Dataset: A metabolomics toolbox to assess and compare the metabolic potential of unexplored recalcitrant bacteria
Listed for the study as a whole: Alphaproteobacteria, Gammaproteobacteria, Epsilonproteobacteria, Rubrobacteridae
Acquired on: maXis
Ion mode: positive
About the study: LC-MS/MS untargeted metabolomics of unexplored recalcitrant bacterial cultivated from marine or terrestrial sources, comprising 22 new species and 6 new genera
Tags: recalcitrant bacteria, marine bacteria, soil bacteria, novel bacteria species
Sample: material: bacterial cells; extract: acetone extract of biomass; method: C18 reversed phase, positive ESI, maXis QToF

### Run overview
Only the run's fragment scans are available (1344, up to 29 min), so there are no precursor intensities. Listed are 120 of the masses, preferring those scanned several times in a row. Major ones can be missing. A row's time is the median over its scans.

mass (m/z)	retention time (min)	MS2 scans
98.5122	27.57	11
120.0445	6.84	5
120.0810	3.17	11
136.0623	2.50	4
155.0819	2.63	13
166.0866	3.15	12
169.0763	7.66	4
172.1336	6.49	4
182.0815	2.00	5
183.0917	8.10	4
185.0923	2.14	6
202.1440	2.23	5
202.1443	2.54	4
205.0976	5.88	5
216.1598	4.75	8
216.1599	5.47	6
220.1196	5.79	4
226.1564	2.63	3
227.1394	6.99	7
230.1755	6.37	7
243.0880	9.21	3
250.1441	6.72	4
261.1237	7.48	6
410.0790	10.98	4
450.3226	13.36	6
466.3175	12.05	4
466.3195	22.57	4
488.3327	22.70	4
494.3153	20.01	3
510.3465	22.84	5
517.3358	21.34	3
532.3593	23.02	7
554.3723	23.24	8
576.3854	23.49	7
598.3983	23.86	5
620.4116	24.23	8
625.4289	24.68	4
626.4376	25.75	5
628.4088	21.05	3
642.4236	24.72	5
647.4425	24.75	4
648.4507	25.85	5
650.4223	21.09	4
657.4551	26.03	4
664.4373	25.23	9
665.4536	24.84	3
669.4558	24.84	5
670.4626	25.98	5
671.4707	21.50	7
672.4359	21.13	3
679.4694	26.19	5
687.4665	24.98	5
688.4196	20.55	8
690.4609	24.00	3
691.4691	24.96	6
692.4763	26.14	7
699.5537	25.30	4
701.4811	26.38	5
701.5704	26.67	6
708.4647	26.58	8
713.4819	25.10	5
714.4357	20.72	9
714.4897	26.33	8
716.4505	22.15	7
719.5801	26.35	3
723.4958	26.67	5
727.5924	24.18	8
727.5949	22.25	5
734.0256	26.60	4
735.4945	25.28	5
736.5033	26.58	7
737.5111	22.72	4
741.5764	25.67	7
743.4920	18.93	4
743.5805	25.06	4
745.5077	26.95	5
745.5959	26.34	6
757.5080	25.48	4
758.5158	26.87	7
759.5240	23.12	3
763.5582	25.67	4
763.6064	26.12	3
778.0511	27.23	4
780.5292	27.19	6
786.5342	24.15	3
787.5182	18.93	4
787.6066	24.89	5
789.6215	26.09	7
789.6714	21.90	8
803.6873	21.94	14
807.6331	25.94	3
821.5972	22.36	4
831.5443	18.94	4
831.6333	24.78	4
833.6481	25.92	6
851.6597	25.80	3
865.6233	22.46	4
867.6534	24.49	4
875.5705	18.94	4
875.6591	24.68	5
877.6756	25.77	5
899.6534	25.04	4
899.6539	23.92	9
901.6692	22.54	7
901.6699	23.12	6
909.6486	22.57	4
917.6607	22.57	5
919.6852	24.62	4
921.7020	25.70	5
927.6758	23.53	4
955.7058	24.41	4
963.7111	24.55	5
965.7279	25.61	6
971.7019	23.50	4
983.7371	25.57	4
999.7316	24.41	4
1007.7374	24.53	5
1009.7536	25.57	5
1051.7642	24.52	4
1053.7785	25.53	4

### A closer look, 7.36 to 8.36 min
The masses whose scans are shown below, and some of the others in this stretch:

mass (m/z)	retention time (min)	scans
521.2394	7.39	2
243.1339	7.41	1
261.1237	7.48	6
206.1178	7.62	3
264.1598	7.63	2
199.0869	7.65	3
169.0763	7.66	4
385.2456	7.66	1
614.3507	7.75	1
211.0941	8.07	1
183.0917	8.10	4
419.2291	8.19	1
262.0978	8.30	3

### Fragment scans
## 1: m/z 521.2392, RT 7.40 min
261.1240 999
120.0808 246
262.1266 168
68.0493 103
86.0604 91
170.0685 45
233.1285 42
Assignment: Composition C28H33N4O6+; not identified further. Confidence 1.00.
Peak formulas, by exact mass: 68.0493: C4H6N+ | 86.0604: C4H8NO+ | 120.0808: C8H10N+ | 233.1285: C13H17N2O2+ | 261.1240: C14H17N2O3+

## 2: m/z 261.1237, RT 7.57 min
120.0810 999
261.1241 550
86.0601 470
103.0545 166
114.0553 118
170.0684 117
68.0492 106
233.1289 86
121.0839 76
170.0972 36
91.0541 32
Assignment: [M+H]+ of C14H16N2O3, probably cyclo(Phe-4-Hyp), O=C1C(Cc2ccccc2)N=C(O)C2CC(O)CN12. Confidence 0.71. Class: Carboxylic acids and derivatives.
Peak formulas, by exact mass: 68.0492: C4H6N+ | 86.0601: C4H8NO+ | 103.0545: C8H7+ | 114.0553: C5H8NO2+ | 120.0810: C8H10N+ phenylalanine immonium | 170.0684: C7H10N2O3+• | 233.1289: C13H17N2O2+ (loss of CO) | 261.1241: C14H17N2O3+ (precursor)
Candidates for C14H16N2O3 [M+H]+, with the chance of each: cyclo(Phe-4-Hyp), O=C1C(Cc2ccccc2)N=C(O)C2CC(O)CN12: 0.71 | cyclo(-L-Phe-D-6-Hyp), O=C1C(Cc2ccccc2)N=C(O)C2(O)CCCN12: 0.10 | none of these: 0.19

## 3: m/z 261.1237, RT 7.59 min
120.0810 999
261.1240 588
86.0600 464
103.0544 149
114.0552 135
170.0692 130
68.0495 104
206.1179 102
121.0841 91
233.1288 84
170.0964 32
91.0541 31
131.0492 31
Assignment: [M+H]+ of C14H16N2O3, probably cyclo(Phe-4-Hyp), O=C1C(Cc2ccccc2)N=C(O)C2CC(O)CN12. Confidence 0.71. Class: Carboxylic acids and derivatives.
Peak formulas, by exact mass: 68.0495: C4H6N+ | 86.0600: C4H8NO+ | 103.0544: C8H7+ | 114.0552: C5H8NO2+ | 120.0810: C8H10N+ phenylalanine immonium | 170.0692: C7H10N2O3+• | 206.1179: C12H16NO2+ (loss of C2HNO) | 233.1288: C13H17N2O2+ (loss of CO) | 261.1240: C14H17N2O3+ (precursor)
Candidates for C14H16N2O3 [M+H]+, with the chance of each: cyclo(Phe-4-Hyp), O=C1C(Cc2ccccc2)N=C(O)C2CC(O)CN12: 0.71 | cyclo(-L-Phe-D-6-Hyp), O=C1C(Cc2ccccc2)N=C(O)C2(O)CCCN12: 0.10 | none of these: 0.19

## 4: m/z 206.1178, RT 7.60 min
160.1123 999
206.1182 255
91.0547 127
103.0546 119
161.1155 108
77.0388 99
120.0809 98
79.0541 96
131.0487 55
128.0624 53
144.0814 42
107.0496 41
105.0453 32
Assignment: Composition C12H16NO2+; not identified further. Confidence 1.00.
Peak formulas, by exact mass: 77.0388: C6H5+ | 79.0541: C6H7+ | 91.0547: C7H7+ | 103.0546: C8H7+ | 107.0496: C7H7O+ (loss of C5H9NO) | 120.0809: C8H10N+ (loss of C4H6O2) | 131.0487: C9H7O+ (loss of C3H9NO) | 144.0814: C10H10N+ (loss of C2H6O2) | 160.1123: C11H14N+ (loss of CH2O2) | 206.1182: C12H16NO2+ (precursor)

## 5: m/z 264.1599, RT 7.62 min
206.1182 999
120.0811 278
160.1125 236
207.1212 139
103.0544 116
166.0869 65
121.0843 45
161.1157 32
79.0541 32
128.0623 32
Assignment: C15H22NO3+; most likely C15H21NO3 as [M+H]+. No structure assigned. Confidence 0.99.
Peak formulas, by exact mass: 103.0544: C8H7+ | 120.0811: C8H10N+ | 160.1125: C11H14N+ | 166.0869: C9H12NO2+ (loss of C6H10O) | 206.1182: C12H16NO2+ (loss of C3H6O)
Candidates for C15H21NO3 [M+H]+, with the chance of each: CC(=O)CC(C)(C)NC(Cc1ccccc1)C(=O)O (in silico): 0.11 | none of these: 0.89

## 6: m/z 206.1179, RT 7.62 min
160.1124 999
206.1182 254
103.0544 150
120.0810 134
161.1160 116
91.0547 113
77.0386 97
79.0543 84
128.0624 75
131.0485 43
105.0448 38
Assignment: Composition C12H16NO2+; not identified further. Confidence 1.00.
Peak formulas, by exact mass: 77.0386: C6H5+ | 79.0543: C6H7+ | 91.0547: C7H7+ | 103.0544: C8H7+ | 120.0810: C8H10N+ (loss of C4H6O2) | 131.0485: C9H7O+ (loss of C3H9NO) | 160.1124: C11H14N+ (loss of CH2O2) | 206.1182: C12H16NO2+ (precursor)

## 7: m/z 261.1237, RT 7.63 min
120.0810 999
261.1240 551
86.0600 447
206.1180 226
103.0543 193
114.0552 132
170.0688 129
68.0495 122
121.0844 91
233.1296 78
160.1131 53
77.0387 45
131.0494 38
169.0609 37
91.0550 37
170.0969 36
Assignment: [M+H]+ of C14H16N2O3; a weak lead is cyclo(Phe-4-Hyp), O=C1C(Cc2ccccc2)N=C(O)C2CC(O)CN12 or something close to it. Confidence 0.54.
Peak formulas, by exact mass: 68.0495: C4H6N+ | 77.0387: C6H5+ | 86.0600: C4H8NO+ | 103.0543: C8H7+ | 114.0552: C5H8NO2+ | 120.0810: C8H10N+ | 160.1131: C11H14N+ | 170.0688: C7H10N2O3+• | 206.1180: C12H16NO2+ (loss of C2HNO) | 233.1296: C13H17N2O2+ (loss of CO) | 261.1240: C14H17N2O3+ (precursor)
Candidates for C14H16N2O3 [M+H]+, with the chance of each: cyclo(Phe-4-Hyp), O=C1C(Cc2ccccc2)N=C(O)C2CC(O)CN12: 0.35 | cyclo(-L-Phe-D-6-Hyp), O=C1C(Cc2ccccc2)N=C(O)C2(O)CCCN12: 0.29 | 3S-hydroxylcyclo(S-Pro-S-Phe), O=C1NC(Cc2ccccc2)C(=O)N2C(O)CCC12: 0.04 | none of these: 0.32

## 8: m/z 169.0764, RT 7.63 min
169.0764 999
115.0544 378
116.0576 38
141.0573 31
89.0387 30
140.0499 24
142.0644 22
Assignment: [M+H]+, C11H8N2, c1ccc2c(c1)[nH]c1cnccc12, Norharman [level 2] Stereochemistry is not determined.
Peak formulas, by exact mass: 89.0387: C7H5+ (loss of C4H4N2) | 115.0544: C9H7+ (loss of C2H2N2) | 140.0499: C10H6N+ (loss of CH3N) | 142.0644: C10H8N+ (loss of HCN) | 169.0764: C11H9N2+ (precursor)

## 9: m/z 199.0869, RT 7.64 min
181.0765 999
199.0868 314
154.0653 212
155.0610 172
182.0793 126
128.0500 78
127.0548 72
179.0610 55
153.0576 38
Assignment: C12H11N2O+; most likely C12H10N2O as [M+H]+. No structure assigned. Confidence 0.99.
Peak formulas, by exact mass: 127.0548: C10H7+ (loss of C2H4N2O) | 128.0500: C9H6N+ (loss of C3H5NO) | 154.0653: C11H8N+ (loss of CH3NO) | 155.0610: C10H7N2+ (loss of C2H4O) | 181.0765: C12H9N2+ (loss of H2O) | 199.0868: C12H11N2O+ (precursor)
Candidates for C12H10N2O [M+H]+, with the chance of each: OCc1nccc2c1[nH]c1ccccc12: 0.19 | 9H-pyrido[3,4-b]indol-3-ylmethanol, OCc1cc2c(cn1)[nH]c1ccccc12: 0.12 | none of these: 0.69

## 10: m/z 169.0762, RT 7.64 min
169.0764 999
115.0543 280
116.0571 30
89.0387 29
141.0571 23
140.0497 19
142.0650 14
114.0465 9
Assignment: Level 2: Norharman | C11H8N2 | [M+H]+ | c1ccc2c(c1)[nH]c1cnccc12 Regioisomers cannot be ruled out by MS2.
Peak formulas, by exact mass: 115.0543: C9H7+ (loss of C2H2N2) | 140.0497: C10H6N+ (loss of CH3N) | 142.0650: C10H8N+ (loss of HCN) | 169.0764: C11H9N2+ (precursor)

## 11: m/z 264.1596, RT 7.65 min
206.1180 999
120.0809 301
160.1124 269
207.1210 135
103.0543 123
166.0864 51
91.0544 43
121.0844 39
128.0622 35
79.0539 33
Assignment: C15H22NO3+; most likely C15H21NO3 as [M+H]+. No structure assigned. Confidence 0.99.
Peak formulas, by exact mass: 91.0544: C7H7+ | 103.0543: C8H7+ | 120.0809: C8H10N+ | 160.1124: C11H14N+ | 166.0864: C9H12NO2+ (loss of C6H10O) | 206.1180: C12H16NO2+ (loss of C3H6O)
Candidates for C15H21NO3 [M+H]+, with the chance of each: CC(=O)CC(C)(C)NC(Cc1ccccc1)C(=O)O (in silico): 0.11 | none of these: 0.89

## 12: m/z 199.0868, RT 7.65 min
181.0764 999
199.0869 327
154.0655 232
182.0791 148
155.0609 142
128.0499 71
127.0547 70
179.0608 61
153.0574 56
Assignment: C12H11N2O+; most likely C12H10N2O as [M+H]+. No structure assigned. Confidence 0.99.
Peak formulas, by exact mass: 127.0547: C10H7+ (loss of C2H4N2O) | 128.0499: C9H6N+ (loss of C3H5NO) | 154.0655: C11H8N+ (loss of CH3NO) | 155.0609: C10H7N2+ (loss of C2H4O) | 181.0764: C12H9N2+ (loss of H2O) | 199.0869: C12H11N2O+ (precursor)
Candidates for C12H10N2O [M+H]+, with the chance of each: OCc1nccc2c1[nH]c1ccccc12: 0.19 | 9H-pyrido[3,4-b]indol-3-ylmethanol, OCc1cc2c(cn1)[nH]c1ccccc12: 0.12 | none of these: 0.69

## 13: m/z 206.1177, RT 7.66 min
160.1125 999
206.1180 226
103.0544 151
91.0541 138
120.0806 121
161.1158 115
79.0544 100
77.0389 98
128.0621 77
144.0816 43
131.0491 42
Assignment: Composition C12H16NO2+; not identified further. Confidence 1.00.
Peak formulas, by exact mass: 77.0389: C6H5+ | 79.0544: C6H7+ | 91.0541: C7H7+ | 103.0544: C8H7+ | 120.0806: C8H10N+ (loss of C4H6O2) | 131.0491: C9H7O+ (loss of C3H9NO) | 144.0816: C10H10N+ (loss of C2H6O2) | 160.1125: C11H14N+ (loss of CH2O2) | 206.1180: C12H16NO2+ (precursor)

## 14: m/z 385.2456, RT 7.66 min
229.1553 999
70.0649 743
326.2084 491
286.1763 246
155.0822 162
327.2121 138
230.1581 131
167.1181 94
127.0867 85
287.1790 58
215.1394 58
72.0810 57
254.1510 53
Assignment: Ion formula probably C18H33N4O5+. The call may need more than this one scan. Confidence 0.79.
Peak formulas, by exact mass: 70.0649: C4H8N+ | 72.0810: C4H10N+ | 127.0867: C6H11N2O+ | 155.0822: C7H11N2O2+ | 167.1181: C9H15N2O+ | 215.1394: C10H19N2O3+ | 229.1553: C11H21N2O3+ | 254.1510: C12H20N3O3+ | 286.1763: C13H24N3O4+ (loss of C5H9NO) | 326.2084: C16H28N3O4+ (loss of C2H5NO)

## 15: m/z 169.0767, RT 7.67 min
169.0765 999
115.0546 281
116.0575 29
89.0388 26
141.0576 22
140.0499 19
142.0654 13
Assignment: Putatively Norharman (C11H8N2, [M+H]+): c1ccc2c(c1)[nH]c1cnccc12.
Peak formulas, by exact mass: 89.0388: C7H5+ (loss of C4H4N2) | 115.0546: C9H7+ (loss of C2H2N2) | 140.0499: C10H6N+ (loss of CH3N) | 142.0654: C10H8N+ (loss of HCN) | 169.0765: C11H9N2+ (precursor)

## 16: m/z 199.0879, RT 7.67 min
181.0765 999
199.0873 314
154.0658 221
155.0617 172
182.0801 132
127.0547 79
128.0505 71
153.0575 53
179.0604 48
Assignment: C12H11N2O+; most likely C12H10N2O as [M+H]+. No structure assigned. Confidence 0.99.
Peak formulas, by exact mass: 127.0547: C10H7+ (loss of C2H4N2O) | 128.0505: C9H6N+ (loss of C3H5NO) | 154.0658: C11H8N+ (loss of CH3NO) | 181.0765: C12H9N2+ (loss of H2O) | 199.0873: C12H11N2O+ (precursor)
Candidates for C12H10N2O [M+H]+, with the chance of each: OCc1nccc2c1[nH]c1ccccc12: 0.19 | 9H-pyrido[3,4-b]indol-3-ylmethanol, OCc1cc2c(cn1)[nH]c1ccccc12: 0.12 | none of these: 0.69

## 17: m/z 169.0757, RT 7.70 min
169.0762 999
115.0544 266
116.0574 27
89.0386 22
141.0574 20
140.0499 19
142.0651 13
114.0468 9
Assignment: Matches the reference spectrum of Norharman. Formula C11H8N2, ion [M+H]+, structure c1ccc2c(c1)[nH]c1cnccc12.
Peak formulas, by exact mass: 89.0386: C7H5+ (loss of C4H4N2) | 115.0544: C9H7+ (loss of C2H2N2) | 140.0499: C10H6N+ (loss of CH3N) | 142.0651: C10H8N+ (loss of HCN) | 169.0762: C11H9N2+ (precursor)

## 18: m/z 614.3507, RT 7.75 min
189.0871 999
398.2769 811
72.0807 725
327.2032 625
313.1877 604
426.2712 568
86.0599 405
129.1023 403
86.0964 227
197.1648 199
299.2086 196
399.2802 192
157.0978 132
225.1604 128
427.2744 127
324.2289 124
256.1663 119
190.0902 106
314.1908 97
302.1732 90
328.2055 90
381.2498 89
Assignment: C27H48N7O9+; most likely C27H47N7O9 as [M+H]+. No structure assigned. Confidence 0.87.
Peak formulas, by exact mass: 72.0807: C4H10N+ | 86.0599: C4H8NO+ | 86.0964: C5H12N+ | 129.1023: C6H13N2O+ | 157.0978: C7H13N2O2+ | 189.0871: C7H13N2O4+ | 197.1648: C11H21N2O+ | 225.1604: C12H21N2O2+ | 256.1663: C12H22N3O3+ | 299.2086: C14H27N4O3+ | 324.2289: C17H30N3O3+

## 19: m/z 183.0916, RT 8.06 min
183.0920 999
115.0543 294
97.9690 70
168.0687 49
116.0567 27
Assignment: [M+H]+ of C12H10N2; a weak lead is Harman, Cc1nccc2c1[nH]c1ccccc12 or something close to it. Confidence 0.59.
Peak formulas, by exact mass: 115.0543: C9H7+ (loss of C3H4N2) | 168.0687: C11H8N2+• | 183.0920: C12H11N2+ (precursor)
Candidates for C12H10N2 [M+H]+, with the chance of each: Harman, Cc1nccc2c1[nH]c1ccccc12: 0.48 | none of these: 0.52

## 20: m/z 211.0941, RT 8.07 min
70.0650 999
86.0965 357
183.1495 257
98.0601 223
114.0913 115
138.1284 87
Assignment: By mass alone: 70.0650 C4H8N+.

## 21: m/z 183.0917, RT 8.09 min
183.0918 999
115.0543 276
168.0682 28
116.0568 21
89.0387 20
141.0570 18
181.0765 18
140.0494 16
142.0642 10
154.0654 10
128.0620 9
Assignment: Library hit: Harman; C12H10N2; [M+H]+; Cc1nccc2c1[nH]c1ccccc12.
Peak formulas, by exact mass: 89.0387: C7H5+ (loss of C5H6N2) | 115.0543: C9H7+ (loss of C3H4N2) | 140.0494: C10H6N+ (loss of C2H5N) | 154.0654: C11H8N+ (loss of CH3N) | 183.0918: C12H11N2+ (precursor)

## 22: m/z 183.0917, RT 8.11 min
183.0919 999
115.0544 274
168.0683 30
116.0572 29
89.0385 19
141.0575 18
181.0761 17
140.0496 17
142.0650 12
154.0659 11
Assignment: Level 2: Harman | C12H10N2 | [M+H]+ | Cc1nccc2c1[nH]c1ccccc12 Stereochemistry is not determined.
Peak formulas, by exact mass: 89.0385: C7H5+ (loss of C5H6N2) | 115.0544: C9H7+ (loss of C3H4N2) | 140.0496: C10H6N+ (loss of C2H5N) | 142.0650: C10H8N+ (loss of C2H3N) | 154.0659: C11H8N+ (loss of CH3N) | 168.0683: C11H8N2+• | 183.0919: C12H11N2+ (precursor)

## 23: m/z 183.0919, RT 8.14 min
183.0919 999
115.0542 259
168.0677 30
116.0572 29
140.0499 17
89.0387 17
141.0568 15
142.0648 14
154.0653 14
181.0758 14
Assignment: Level 2: Harman | C12H10N2 | [M+H]+ | Cc1nccc2c1[nH]c1ccccc12 Regioisomers cannot be ruled out by MS2.
Peak formulas, by exact mass: 89.0387: C7H5+ (loss of C5H6N2) | 115.0542: C9H7+ (loss of C3H4N2) | 140.0499: C10H6N+ (loss of C2H5N) | 142.0648: C10H8N+ (loss of C2H3N) | 154.0653: C11H8N+ (loss of CH3N) | 168.0677: C11H8N2+• | 183.0919: C12H11N2+ (precursor)

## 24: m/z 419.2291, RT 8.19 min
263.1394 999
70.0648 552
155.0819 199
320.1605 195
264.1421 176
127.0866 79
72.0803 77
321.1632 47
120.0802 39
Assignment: Candidate ion formulas, none certain: C21H31N4O5+, score 0.26. By mass alone: 155.0819 C7H11N2O2+, 72.0803 C4H10N+, 70.0648 C4H8N+.

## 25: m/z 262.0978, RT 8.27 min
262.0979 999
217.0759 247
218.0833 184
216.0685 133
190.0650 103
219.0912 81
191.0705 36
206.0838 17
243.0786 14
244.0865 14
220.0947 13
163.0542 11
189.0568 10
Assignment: C16H12N3O+; most likely C16H11N3O as [M+H]+. No structure assigned. Confidence 0.97.
Peak formulas, by exact mass: 163.0542: C13H7+ (loss of C3H5N3O) | 190.0650: C14H8N+ (loss of C2H4N2O) | 216.0685: C15H8N2+• | 217.0759: C15H9N2+ (loss of CH3NO) | 218.0833: C15H10N2+• | 219.0912: C15H11N2+ (loss of HNCO) | 244.0865: C16H10N3+ (loss of H2O) | 262.0979: C16H12N3O+ (precursor)
Candidates for C16H11N3O [M+H]+, with the chance of each: 10H-indolo[3,2-b]quinoline-11-carboxamide, NC(=O)c1c2ccccc2nc2c1[nH]c1ccccc12: 0.25 | none of these: 0.75

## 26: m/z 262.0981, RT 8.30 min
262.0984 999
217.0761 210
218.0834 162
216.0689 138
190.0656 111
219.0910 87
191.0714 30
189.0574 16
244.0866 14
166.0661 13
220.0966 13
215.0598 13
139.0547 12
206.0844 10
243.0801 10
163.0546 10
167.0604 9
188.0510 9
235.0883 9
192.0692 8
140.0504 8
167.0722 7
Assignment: C16H12N3O+; most likely C16H11N3O as [M+H]+. No structure assigned. Confidence 0.96.
Peak formulas, by exact mass: 139.0547: C11H7+ | 163.0546: C13H7+ (loss of C3H5N3O) | 166.0661: C12H8N+ (loss of C4H4N2O) | 167.0604: C11H7N2+ (loss of C5H5NO) | 190.0656: C14H8N+ (loss of C2H4N2O) | 216.0689: C15H8N2+• | 217.0761: C15H9N2+ (loss of CH3NO) | 218.0834: C15H10N2+• | 219.0910: C15H11N2+ (loss of HNCO) | 244.0866: C16H10N3+ (loss of H2O) | 262.0984: C16H12N3O+ (precursor)
Candidates for C16H11N3O [M+H]+, with the chance of each: 10H-indolo[3,2-b]quinoline-11-carboxamide, NC(=O)c1c2ccccc2nc2c1[nH]c1ccccc12: 0.25 | none of these: 0.75

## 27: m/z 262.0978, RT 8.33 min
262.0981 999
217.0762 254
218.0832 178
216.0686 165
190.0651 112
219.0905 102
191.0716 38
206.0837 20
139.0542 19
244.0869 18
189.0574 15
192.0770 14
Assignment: C16H12N3O+; most likely C16H11N3O as [M+H]+. No structure assigned. Confidence 0.97.
Peak formulas, by exact mass: 139.0542: C11H7+ | 190.0651: C14H8N+ (loss of C2H4N2O) | 216.0686: C15H8N2+• | 217.0762: C15H9N2+ (loss of CH3NO) | 218.0832: C15H10N2+• | 244.0869: C16H10N3+ (loss of H2O) | 262.0981: C16H12N3O+ (precursor)
Candidates for C16H11N3O [M+H]+, with the chance of each: 10H-indolo[3,2-b]quinoline-11-carboxamide, NC(=O)c1c2ccccc2nc2c1[nH]c1ccccc12: 0.25 | none of these: 0.75

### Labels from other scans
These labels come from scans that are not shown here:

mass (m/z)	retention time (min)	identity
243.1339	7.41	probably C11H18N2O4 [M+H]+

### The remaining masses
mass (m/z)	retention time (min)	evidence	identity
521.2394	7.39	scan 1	C28H33N4O6+
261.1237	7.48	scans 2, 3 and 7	likely cyclo(Phe-4-Hyp), C14H16N2O3 [M+H]+
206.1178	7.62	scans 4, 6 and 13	C12H16NO2+
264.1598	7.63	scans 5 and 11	probably C15H21NO3 [M+H]+
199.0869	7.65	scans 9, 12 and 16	probably C12H10N2O [M+H]+
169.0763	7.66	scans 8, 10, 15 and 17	putatively Norharman, C11H8N2 [M+H]+
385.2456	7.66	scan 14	tentatively C18H33N4O5+
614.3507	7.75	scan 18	probably C27H47N7O9 [M+H]+
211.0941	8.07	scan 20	unknown
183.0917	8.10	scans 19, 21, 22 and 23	putatively Harman, C12H10N2 [M+H]+
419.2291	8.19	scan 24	unknown
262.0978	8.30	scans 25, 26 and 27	probably C16H11N3O [M+H]+